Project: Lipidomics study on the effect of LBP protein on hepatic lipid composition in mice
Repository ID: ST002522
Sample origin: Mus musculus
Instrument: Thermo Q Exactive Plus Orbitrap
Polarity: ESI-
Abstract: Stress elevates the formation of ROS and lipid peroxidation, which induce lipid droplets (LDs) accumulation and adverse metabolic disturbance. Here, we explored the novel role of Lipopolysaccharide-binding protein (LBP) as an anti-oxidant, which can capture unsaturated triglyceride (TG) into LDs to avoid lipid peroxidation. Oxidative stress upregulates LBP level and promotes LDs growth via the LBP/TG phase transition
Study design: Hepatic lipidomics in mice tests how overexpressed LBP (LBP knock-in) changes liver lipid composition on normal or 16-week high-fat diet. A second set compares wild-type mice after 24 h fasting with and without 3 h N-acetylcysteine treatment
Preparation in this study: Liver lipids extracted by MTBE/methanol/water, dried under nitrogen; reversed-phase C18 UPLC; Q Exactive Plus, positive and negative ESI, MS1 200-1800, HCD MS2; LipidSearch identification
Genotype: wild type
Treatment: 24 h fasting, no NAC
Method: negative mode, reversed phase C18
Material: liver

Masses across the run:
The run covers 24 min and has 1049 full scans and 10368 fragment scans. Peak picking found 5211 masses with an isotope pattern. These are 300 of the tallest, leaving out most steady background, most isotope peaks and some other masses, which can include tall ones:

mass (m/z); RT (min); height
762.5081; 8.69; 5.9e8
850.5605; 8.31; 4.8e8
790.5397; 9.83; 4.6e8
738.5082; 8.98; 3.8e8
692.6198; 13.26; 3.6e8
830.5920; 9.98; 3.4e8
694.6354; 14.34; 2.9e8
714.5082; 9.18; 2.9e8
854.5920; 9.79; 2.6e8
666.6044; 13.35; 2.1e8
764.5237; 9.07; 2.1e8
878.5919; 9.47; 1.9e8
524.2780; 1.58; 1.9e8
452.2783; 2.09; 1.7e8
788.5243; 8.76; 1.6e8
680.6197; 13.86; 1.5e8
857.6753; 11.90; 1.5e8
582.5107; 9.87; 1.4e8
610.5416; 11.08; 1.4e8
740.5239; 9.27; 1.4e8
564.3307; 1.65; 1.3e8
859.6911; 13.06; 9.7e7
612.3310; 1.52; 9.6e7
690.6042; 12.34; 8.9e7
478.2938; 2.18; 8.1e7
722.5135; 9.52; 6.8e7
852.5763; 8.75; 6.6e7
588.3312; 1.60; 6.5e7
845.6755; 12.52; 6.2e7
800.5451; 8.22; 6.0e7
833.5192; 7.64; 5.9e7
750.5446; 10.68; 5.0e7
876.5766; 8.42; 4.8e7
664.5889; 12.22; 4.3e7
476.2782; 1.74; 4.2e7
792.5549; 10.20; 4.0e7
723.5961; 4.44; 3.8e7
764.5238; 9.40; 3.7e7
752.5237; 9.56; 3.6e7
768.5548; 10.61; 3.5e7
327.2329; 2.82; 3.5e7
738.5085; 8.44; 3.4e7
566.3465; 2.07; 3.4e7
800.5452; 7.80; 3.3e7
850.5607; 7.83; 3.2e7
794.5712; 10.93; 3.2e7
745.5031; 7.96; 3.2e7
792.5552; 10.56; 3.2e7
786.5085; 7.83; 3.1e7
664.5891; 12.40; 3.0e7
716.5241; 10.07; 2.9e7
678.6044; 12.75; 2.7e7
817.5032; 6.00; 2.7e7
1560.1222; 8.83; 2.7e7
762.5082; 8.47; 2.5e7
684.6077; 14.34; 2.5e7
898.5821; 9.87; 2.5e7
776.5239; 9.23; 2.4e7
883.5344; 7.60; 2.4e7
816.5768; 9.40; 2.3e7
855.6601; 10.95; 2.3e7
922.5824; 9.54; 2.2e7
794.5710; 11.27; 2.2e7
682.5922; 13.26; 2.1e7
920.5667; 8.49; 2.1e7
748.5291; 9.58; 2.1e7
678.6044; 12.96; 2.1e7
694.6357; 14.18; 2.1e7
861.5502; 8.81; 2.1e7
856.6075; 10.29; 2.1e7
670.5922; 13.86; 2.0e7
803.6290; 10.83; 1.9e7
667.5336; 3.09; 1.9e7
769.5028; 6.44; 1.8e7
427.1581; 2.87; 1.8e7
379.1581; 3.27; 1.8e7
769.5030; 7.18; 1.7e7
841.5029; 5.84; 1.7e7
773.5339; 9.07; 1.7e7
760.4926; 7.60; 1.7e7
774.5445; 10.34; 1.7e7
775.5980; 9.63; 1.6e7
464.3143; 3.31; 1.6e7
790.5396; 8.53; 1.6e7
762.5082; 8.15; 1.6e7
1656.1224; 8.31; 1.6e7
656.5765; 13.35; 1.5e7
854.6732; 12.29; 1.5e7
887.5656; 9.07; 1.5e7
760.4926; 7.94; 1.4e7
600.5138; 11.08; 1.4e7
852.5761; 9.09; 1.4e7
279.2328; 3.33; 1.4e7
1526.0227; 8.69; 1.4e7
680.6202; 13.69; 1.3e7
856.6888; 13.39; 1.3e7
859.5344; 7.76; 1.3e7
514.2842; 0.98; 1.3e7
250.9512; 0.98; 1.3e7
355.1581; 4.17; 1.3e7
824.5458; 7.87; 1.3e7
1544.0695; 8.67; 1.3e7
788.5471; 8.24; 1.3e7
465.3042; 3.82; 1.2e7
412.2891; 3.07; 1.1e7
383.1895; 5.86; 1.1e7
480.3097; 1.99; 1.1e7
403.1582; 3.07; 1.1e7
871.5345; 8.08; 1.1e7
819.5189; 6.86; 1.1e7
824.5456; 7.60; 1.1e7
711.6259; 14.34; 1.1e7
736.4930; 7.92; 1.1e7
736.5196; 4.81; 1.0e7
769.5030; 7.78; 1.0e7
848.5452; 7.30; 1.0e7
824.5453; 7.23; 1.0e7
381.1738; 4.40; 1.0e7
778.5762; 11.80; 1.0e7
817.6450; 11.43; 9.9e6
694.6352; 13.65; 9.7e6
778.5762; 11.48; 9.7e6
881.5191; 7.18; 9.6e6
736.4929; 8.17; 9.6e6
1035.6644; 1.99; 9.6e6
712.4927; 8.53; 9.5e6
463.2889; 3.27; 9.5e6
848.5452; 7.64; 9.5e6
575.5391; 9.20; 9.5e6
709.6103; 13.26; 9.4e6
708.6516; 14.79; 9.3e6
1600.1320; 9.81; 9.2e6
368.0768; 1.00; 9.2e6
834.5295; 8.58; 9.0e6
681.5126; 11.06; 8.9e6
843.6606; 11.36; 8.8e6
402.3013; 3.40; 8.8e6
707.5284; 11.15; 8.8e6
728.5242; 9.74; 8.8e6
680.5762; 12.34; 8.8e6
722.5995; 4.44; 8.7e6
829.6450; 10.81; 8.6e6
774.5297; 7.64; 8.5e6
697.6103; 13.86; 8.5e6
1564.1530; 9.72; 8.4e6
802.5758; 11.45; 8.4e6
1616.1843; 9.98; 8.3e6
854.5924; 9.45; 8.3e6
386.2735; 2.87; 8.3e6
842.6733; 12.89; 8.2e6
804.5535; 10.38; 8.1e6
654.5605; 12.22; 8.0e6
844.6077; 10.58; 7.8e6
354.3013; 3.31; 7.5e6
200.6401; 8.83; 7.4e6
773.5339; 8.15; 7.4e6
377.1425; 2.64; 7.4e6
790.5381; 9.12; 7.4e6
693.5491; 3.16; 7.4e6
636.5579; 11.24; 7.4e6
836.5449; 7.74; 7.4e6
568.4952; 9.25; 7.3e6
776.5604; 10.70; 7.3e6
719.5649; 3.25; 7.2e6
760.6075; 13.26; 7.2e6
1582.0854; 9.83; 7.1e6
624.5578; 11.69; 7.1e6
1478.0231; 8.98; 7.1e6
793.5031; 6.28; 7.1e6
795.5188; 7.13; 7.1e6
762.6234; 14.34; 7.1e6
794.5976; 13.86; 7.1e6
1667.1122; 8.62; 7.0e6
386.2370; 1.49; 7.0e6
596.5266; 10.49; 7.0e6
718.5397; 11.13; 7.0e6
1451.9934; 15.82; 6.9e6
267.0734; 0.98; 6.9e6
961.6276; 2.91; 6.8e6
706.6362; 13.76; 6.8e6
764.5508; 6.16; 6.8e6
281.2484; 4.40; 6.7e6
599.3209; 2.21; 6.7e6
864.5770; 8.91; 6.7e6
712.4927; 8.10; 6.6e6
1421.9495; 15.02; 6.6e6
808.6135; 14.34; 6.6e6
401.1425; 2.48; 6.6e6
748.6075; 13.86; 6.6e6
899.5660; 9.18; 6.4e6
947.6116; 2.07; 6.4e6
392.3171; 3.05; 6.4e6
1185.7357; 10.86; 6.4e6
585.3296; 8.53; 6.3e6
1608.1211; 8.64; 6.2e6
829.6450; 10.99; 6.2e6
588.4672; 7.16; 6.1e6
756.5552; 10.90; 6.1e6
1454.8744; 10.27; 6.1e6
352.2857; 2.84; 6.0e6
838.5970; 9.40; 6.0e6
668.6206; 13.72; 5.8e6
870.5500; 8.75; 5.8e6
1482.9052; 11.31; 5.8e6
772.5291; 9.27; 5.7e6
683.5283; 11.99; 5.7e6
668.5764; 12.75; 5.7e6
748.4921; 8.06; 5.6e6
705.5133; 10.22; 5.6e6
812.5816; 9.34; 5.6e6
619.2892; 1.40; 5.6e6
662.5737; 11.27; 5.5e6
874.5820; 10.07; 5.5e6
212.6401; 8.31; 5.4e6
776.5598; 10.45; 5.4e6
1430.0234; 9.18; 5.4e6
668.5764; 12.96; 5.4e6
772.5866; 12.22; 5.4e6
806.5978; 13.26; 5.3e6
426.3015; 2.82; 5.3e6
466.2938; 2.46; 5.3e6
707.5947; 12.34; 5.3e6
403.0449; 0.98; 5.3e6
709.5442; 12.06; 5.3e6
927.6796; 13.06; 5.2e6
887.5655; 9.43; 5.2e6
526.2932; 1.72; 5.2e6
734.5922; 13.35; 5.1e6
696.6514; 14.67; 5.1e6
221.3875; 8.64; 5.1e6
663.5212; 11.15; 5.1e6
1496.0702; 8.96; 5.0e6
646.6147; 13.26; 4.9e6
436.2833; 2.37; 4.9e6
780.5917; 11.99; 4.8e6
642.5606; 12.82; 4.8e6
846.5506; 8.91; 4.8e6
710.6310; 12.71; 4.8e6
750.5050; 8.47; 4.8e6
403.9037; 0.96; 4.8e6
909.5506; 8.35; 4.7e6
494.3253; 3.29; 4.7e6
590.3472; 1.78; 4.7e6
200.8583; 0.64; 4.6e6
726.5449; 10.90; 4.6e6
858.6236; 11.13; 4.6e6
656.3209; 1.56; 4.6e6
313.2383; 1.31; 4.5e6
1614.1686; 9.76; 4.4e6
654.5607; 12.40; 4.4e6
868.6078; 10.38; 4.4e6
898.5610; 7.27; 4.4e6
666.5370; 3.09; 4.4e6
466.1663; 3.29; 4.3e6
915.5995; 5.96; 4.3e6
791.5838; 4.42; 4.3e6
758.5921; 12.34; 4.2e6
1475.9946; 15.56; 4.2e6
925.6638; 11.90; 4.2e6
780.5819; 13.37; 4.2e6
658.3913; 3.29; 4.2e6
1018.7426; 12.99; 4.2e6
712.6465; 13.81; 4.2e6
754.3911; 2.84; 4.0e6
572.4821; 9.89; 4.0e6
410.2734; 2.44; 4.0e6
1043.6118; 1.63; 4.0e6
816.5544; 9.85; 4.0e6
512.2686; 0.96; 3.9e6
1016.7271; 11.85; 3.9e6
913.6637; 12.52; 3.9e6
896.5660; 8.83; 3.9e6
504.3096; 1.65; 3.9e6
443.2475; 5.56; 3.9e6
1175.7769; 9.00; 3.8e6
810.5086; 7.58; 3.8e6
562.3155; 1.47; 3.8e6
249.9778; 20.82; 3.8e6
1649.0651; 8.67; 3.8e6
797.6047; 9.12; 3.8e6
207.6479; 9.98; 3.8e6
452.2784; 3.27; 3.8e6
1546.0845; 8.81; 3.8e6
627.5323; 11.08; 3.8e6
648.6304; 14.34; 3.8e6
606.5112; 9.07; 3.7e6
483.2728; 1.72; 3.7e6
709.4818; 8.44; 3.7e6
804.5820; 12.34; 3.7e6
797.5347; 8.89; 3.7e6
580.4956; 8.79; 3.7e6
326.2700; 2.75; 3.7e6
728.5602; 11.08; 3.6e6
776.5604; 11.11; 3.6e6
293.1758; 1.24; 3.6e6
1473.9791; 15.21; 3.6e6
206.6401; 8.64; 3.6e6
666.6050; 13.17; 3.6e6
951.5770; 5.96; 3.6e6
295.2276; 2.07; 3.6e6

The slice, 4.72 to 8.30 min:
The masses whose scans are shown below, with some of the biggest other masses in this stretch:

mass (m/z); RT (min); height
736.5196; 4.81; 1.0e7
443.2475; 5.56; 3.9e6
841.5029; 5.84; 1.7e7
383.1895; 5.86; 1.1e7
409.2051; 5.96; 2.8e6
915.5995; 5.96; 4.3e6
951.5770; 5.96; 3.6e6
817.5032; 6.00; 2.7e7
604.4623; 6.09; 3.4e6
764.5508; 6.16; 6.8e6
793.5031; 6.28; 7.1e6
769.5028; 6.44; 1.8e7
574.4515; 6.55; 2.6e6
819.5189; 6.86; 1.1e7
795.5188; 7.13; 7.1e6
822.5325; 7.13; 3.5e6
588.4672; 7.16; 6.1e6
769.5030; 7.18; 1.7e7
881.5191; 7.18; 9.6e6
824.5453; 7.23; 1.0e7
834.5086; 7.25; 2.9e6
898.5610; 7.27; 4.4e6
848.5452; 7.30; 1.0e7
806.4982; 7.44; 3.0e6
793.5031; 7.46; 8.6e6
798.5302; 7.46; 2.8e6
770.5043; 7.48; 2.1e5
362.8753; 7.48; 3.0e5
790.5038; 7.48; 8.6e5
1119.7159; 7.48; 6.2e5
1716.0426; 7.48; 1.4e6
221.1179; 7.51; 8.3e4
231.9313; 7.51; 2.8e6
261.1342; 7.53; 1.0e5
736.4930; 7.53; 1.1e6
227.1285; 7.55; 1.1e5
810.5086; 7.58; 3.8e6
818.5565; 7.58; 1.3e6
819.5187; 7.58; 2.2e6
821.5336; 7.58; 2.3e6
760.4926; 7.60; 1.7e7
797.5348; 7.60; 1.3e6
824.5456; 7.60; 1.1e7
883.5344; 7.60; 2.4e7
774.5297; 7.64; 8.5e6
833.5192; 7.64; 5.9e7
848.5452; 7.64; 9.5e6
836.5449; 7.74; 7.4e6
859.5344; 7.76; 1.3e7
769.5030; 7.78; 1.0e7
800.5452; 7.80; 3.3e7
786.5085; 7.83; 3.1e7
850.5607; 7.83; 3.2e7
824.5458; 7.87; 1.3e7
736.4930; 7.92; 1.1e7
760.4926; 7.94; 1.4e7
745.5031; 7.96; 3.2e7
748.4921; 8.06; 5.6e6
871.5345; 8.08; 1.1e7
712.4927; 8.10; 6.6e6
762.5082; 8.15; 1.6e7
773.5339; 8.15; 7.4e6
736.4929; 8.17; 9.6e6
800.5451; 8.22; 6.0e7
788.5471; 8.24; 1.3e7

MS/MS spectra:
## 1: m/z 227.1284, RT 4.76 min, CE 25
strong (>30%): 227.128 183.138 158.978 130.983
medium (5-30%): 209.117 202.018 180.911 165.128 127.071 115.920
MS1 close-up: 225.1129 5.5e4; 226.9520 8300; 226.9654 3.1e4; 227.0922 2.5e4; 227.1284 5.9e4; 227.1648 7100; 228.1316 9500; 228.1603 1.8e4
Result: Composition C12H19O4-; not identified further. The spectrum may be mixed.

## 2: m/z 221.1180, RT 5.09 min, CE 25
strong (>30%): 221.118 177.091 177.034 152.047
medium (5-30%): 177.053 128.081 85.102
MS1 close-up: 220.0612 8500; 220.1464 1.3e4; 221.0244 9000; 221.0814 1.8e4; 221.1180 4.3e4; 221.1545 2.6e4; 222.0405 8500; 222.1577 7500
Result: Tentative composition C13H17O3-. Confidence 0.89. The spectrum may be mixed.
Peak assignments:
85.102: C6H13-
152.047: C8H8O3-•
177.091: C11H13O2- (loss of C2H4O)
221.118: C13H17O3- precursor

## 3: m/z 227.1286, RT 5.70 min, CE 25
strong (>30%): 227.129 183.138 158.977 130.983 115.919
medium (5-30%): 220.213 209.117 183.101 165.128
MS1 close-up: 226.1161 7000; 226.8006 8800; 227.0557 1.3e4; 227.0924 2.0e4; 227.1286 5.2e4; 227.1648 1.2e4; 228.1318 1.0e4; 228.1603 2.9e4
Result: Composition C12H19O4-; not identified further. The spectrum may be mixed.

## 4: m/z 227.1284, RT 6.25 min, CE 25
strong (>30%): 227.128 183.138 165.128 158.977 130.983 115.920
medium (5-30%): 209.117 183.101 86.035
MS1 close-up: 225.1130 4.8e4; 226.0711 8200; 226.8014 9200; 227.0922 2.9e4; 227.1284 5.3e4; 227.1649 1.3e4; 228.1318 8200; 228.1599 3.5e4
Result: Tentatively the lipid FA 12:2;O2 (C12H20O4, [M-H]-).

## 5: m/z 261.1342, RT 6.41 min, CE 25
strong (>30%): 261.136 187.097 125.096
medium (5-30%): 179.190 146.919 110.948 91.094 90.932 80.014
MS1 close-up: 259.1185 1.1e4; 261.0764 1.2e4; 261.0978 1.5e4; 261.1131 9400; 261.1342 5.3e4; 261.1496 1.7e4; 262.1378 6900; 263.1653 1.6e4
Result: Tentative composition C12H21O6-. Confidence 0.85.
Peak assignments:
125.096: C8H13O-
187.097: C9H15O4- (loss of C3H6O2)
261.136: C12H21O6- precursor

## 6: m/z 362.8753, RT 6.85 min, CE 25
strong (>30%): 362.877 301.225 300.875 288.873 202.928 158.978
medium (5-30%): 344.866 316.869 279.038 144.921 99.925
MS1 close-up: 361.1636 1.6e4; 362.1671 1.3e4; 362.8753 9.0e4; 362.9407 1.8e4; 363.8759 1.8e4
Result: Likely inorganic or metal-containing ion. Confidence 0.80.

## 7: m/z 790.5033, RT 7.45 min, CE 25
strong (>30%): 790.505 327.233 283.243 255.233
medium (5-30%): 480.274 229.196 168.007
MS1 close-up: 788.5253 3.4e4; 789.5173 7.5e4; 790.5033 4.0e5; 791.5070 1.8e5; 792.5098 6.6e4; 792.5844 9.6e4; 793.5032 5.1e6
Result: C44H73NO9P-; most likely C44H74NO9P as [M-H]-. No structure assigned. Confidence 0.86. Likely class: Glycerophospholipids.
Peak assignments:
168.007: C3H7NO5P-
229.196: C17H25-
255.233: C16H31O2-
283.243: C21H31-
327.233: C22H31O2-
790.505: C44H73NO9P- precursor
Ranked candidates for C44H74NO9P [M-H]-:
CCC=CCC=CCC=CCC=CCC=CCC=CCCC(=O)OC(COC(=O)CCCCCCCCCCCCCCC)COP(=O)(O)OCCNC=O (in silico): 0.09
CCC=CCC=CCC=CCC=CCC=CCC=CCCC(=O)OCC(COP(=O)(O)OCCNC(=O)CCCCCCCCCCCCC)OC(=O)CC: 0.03
not listed: 0.88

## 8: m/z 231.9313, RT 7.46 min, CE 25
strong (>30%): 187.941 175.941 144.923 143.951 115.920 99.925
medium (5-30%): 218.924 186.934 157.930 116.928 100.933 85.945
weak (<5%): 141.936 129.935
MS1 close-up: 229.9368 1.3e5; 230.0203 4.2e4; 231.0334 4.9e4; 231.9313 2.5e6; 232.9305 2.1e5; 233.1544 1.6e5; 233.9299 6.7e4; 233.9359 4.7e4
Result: Likely inorganic or metal-containing ion. Confidence 0.80.

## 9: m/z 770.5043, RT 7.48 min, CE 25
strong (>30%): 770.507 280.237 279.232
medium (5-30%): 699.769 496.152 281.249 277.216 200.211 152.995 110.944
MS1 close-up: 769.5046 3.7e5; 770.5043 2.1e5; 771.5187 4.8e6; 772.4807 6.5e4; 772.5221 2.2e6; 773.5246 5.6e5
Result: Tentative composition C42H74O10P-.

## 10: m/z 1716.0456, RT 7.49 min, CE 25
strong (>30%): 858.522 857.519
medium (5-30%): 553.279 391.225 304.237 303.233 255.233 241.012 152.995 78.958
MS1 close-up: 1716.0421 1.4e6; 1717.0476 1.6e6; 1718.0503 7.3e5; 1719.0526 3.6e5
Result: Composition C90H157O26P2-; not identified further. This ion alone may not settle the call. Some main peaks are unassigned, so the spectrum may be mixed.

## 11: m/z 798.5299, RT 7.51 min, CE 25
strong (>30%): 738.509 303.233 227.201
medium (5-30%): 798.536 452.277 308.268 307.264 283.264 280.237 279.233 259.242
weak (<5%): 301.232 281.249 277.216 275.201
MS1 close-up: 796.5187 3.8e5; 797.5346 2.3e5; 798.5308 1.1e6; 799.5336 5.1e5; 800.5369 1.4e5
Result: Fragments are those of a phosphatidylcholine. Mass fits PC 14:0_20:4, C42H76NO8P, as [M+HCOO]-.
Peak assignments:
227.201: C14H27O2-
259.242: C19H31-
275.201: C18H27O2-
277.216: C18H29O2-
279.233: C18H31O2-
281.249: C18H33O2-
283.264: C18H35O2-
303.233: C20H31O2-
307.264: C20H35O2-
452.277: C21H43NO7P-
738.509: C41H73NO8P- (loss of C2H4O2)
798.536: C43H77NO10P- precursor

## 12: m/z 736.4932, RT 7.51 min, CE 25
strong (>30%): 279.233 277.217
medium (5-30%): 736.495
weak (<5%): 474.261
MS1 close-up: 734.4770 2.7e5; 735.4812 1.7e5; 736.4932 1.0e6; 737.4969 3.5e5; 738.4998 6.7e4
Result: Level 3: PE 18:2_18:3 | C41H72NO8P | [M-H]-.
Peak assignments:
277.217: C18H29O2-
279.233: C18H31O2-
736.495: C41H71NO8P- precursor

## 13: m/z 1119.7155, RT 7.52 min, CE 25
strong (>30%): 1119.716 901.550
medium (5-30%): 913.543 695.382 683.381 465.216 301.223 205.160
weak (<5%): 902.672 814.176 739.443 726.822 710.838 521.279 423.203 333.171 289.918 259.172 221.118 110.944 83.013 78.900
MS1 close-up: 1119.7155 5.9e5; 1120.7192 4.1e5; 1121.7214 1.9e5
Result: C69H99O12-; most likely C69H100O12 as [M-H]-. No structure assigned.

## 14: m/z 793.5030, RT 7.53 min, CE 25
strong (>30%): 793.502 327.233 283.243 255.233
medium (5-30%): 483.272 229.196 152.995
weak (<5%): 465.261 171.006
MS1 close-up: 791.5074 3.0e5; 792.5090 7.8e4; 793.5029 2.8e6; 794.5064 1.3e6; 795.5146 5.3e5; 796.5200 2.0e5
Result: Fragments are those of a phosphatidylglycerol (or its isomer BMP). Mass fits PG 16:0_22:6, C44H75O10P, as [M-H]-.
Peak assignments:
152.995: C3H6O5P-
171.006: C3H8O6P-
229.196: C17H25-
255.233: C16H31O2-
283.243: C21H31-
327.233: C22H31O2-
465.261: C22H42O8P-
483.272: C22H44O9P-
793.502: C44H74O10P- precursor

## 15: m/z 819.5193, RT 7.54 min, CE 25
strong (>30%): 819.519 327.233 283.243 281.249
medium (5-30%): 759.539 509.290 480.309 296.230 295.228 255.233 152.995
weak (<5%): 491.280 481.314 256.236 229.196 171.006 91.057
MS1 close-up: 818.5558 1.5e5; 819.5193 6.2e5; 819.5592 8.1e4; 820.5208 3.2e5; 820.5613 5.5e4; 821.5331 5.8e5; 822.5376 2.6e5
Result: The fragments point to phosphatidylglycerol (or its isomer BMP): PG 18:1_22:6, C46H77O10P, [M-H]-.
Peak assignments:
152.995: C3H6O5P-
171.006: C3H8O6P-
229.196: C17H25-
255.233: C16H31O2-
281.249: C18H33O2-
283.243: C21H31-
295.228: C18H31O3-
327.233: C22H31O2-
509.290: C31H41O6-
819.519: C46H76O10P- precursor

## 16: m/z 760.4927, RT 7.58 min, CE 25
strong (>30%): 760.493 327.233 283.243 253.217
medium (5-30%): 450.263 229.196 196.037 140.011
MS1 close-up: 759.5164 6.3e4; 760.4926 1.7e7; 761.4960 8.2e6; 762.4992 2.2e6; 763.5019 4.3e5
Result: Fragments are those of a phosphatidylethanolamine. Mass fits PE 16:1_22:6, C43H72NO8P, as [M-H]-.
Peak assignments:
140.011: C2H7NO4P-
196.037: C5H11NO5P-
229.196: C17H25-
253.217: C16H29O2-
283.243: C21H31-
327.233: C22H31O2-
450.263: C21H41NO7P-
760.493: C43H71NO8P- precursor

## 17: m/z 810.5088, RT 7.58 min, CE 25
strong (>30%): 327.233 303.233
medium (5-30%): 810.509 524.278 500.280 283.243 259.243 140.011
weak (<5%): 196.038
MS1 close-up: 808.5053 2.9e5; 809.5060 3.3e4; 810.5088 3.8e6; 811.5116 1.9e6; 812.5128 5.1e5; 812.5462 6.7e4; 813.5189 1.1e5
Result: PE 20:4_22:6, C47H74NO8P, [M-H]-; phosphatidylethanolamine by its class-specific fragments.
Peak assignments:
140.011: C2H7NO4P-
196.038: C5H11NO5P-
259.243: C19H31-
283.243: C21H31-
303.233: C20H31O2-
327.233: C22H31O2-
500.280: C32H38NO4-
524.278: C27H43NO7P-
810.509: C47H73NO8P- precursor

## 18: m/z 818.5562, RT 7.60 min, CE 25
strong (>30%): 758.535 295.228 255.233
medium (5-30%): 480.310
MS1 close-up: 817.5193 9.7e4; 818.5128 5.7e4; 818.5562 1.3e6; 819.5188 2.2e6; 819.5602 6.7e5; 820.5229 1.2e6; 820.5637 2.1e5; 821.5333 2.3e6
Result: Lipid PC 34:2;O (C42H80NO9P, [M+HCOO]-); chains and positions are not fixed. Confidence 1.00.
Peak assignments:
255.233: C16H31O2-
295.228: C18H31O3-
480.310: C23H47NO7P-
758.535: C41H77NO9P- (loss of C2H4O2)

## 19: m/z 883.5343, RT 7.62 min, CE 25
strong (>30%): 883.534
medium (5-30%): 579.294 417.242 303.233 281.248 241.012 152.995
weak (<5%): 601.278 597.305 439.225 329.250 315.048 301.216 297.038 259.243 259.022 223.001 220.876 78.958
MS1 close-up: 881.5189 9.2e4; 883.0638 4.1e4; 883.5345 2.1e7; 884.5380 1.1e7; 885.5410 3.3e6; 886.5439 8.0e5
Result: PI 18:1_20:4, C47H81O13P, [M-H]-; phosphatidylinositol by its class-specific fragments.
Peak assignments:
152.995: C3H6O5P-
223.001: C6H8O7P-
241.012: C6H10O8P-
259.022: C6H12O9P-
259.243: C19H31-
281.248: C18H33O2-
297.038: C9H14O9P-
303.233: C20H31O2-
315.048: C9H16O10P-
417.242: C21H38O6P-
439.225: C23H36O6P-
579.294: C27H48O11P-
597.305: C27H50O12P-
601.278: C29H46O11P-
883.534: C47H80O13P- precursor

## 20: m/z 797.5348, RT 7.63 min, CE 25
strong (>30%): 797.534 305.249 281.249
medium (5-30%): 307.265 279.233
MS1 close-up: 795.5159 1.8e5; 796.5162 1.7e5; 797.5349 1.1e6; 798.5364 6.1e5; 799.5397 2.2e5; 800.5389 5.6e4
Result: phosphatidylglycerol (or its isomer BMP); PG 18:1_20:3; C44H79O10P; [M-H]-.
Peak assignments:
279.233: C18H31O2-
281.249: C18H33O2-
305.249: C20H33O2-
307.265: C20H35O2-
797.534: C44H78O10P- precursor

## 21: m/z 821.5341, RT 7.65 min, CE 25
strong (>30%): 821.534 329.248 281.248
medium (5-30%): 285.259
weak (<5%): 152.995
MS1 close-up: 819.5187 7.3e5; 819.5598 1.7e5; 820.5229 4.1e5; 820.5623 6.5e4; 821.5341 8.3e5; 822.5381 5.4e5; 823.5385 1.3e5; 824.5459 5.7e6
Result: The fragments point to phosphatidylglycerol (or its isomer BMP): PG 18:1_22:5, C46H79O10P, [M-H]-.
Peak assignments:
152.995: C3H6O5P-
281.248: C18H33O2-
285.259: C21H33-
329.248: C22H33O2-
821.534: C46H78O10P- precursor

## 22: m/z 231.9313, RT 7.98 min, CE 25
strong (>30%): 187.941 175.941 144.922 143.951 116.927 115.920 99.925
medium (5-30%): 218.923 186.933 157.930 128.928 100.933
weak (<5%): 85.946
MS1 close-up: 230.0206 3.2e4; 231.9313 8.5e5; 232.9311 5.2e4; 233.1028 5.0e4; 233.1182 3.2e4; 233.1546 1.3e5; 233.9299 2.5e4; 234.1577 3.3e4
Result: Likely inorganic or metal-containing ion. Confidence 0.80.

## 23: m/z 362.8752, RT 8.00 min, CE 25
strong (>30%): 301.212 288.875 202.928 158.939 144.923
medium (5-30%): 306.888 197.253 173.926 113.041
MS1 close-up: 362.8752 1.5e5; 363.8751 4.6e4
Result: Likely inorganic or metal-containing ion. Confidence 0.80.

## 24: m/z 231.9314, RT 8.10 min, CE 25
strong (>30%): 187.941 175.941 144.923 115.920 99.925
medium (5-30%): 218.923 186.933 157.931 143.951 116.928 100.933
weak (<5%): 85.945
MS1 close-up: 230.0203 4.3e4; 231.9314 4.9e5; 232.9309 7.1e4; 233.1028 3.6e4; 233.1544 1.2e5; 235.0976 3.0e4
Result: Likely inorganic or metal-containing ion. Confidence 0.80.

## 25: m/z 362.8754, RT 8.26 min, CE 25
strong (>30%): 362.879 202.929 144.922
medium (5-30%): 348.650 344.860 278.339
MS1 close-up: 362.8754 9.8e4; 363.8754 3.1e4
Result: Likely inorganic or metal-containing ion. Confidence 0.65.

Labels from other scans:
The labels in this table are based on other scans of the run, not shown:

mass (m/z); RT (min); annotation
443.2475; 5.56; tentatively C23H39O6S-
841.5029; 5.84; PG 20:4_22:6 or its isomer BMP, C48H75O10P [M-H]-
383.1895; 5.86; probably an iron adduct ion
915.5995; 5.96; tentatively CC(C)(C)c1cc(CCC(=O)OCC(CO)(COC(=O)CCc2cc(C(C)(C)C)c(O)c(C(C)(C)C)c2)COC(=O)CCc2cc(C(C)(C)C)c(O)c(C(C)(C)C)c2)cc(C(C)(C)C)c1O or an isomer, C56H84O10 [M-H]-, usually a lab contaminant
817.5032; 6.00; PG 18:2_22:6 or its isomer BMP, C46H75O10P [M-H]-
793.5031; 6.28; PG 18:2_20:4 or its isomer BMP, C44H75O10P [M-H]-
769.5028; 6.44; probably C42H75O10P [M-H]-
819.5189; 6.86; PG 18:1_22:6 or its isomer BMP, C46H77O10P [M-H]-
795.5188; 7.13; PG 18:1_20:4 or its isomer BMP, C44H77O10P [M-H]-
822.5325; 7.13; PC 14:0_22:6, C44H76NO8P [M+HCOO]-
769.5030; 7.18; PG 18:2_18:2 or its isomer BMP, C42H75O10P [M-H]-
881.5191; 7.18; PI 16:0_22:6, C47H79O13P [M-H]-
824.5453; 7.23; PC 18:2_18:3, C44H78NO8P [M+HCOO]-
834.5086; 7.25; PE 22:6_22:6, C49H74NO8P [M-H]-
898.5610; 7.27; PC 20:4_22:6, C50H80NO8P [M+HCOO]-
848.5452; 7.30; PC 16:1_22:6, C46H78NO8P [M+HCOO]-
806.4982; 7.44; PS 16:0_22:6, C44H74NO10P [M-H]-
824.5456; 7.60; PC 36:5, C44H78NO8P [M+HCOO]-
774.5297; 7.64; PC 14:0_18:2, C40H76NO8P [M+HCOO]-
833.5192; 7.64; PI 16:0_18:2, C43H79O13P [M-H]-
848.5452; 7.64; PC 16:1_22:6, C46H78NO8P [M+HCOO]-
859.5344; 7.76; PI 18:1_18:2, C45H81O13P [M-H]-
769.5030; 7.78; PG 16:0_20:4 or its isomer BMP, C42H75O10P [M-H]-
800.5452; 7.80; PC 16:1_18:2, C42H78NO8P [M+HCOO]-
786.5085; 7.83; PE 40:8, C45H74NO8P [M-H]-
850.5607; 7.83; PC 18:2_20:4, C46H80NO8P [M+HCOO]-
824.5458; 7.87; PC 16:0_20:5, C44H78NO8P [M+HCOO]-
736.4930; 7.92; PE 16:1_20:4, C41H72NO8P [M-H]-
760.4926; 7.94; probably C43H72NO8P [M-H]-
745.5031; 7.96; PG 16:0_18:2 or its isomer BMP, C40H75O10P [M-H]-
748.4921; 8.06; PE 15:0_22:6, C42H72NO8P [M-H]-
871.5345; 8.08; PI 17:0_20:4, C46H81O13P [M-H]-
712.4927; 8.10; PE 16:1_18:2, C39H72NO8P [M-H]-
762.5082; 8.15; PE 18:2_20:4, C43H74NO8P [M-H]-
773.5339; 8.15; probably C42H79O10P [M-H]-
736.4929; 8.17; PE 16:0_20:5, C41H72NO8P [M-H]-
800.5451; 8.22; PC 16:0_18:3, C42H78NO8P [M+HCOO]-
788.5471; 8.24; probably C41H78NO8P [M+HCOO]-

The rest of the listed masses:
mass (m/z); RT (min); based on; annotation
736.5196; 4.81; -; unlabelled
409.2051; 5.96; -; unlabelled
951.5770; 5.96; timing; probably [M+Cl]- of the molecule that gives 915.5995 (C56H84O10), usually a lab contaminant
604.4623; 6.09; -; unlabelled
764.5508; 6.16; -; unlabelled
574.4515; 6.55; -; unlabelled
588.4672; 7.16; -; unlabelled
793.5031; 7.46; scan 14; PG 16:0_22:6 or its isomer BMP, C44H75O10P [M-H]-
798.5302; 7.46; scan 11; PC 14:0_20:4, C42H76NO8P [M+HCOO]-
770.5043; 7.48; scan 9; perhaps an isotope peak of C42H74O10P-
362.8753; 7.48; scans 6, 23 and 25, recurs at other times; probably an inorganic or metal-containing ion (perhaps background, or a peak's tail)
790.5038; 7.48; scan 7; probably C44H74NO9P [M-H]-
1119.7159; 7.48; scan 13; probably C69H100O12 [M-H]-
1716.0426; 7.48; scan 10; probably C90H157O26P2- (the spectrum may be mixed)
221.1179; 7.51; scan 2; tentatively C13H17O3- (the spectrum may be mixed)
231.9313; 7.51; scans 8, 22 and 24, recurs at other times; probably an inorganic or metal-containing ion (perhaps background, or a peak's tail)
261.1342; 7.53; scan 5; tentatively C12H21O6-
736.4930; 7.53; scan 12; PE 18:2_18:3, C41H72NO8P [M-H]-
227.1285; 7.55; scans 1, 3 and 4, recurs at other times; tentatively FA 12:2;O2, C12H20O4 [M-H]- (perhaps background, or a peak's tail)
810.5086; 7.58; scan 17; PE 20:4_22:6, C47H74NO8P [M-H]-
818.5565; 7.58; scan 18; PC 34:2;O, C42H80NO9P [M+HCOO]-
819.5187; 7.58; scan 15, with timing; PG 18:1_22:6 or its isomer BMP, C46H77O10P [M-H]-, though it may just be [M+Na-2H]- of the molecule that gives 797.5348 (PG 18:1_20:3 or its isomer BMP)
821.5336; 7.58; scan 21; PG 18:1_22:5 or its isomer BMP, C46H79O10P [M-H]-
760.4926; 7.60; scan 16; PE 16:1_22:6, C43H72NO8P [M-H]-
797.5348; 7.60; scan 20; PG 18:1_20:3 or its isomer BMP, C44H79O10P [M-H]-
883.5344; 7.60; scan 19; PI 18:1_20:4, C47H81O13P [M-H]-
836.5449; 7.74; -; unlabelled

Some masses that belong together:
- At 5.96 min, 2 masses probably come from one molecule, tentatively CC(C)(C)c1cc(CCC(=O)OCC(CO)(COC(=O)CCc2cc(C(C)(C)C)c(O)c(C(C)(C)C)c2)COC(=O)CCc2cc(C(C)(C)C)c(O)c(C(C)(C)C)c2)cc(C(C)(C)C)c1O or an isomer (C56H84O10), usually a lab contaminant: 915.5995 [M-H]- and 951.5770 [M+Cl]-.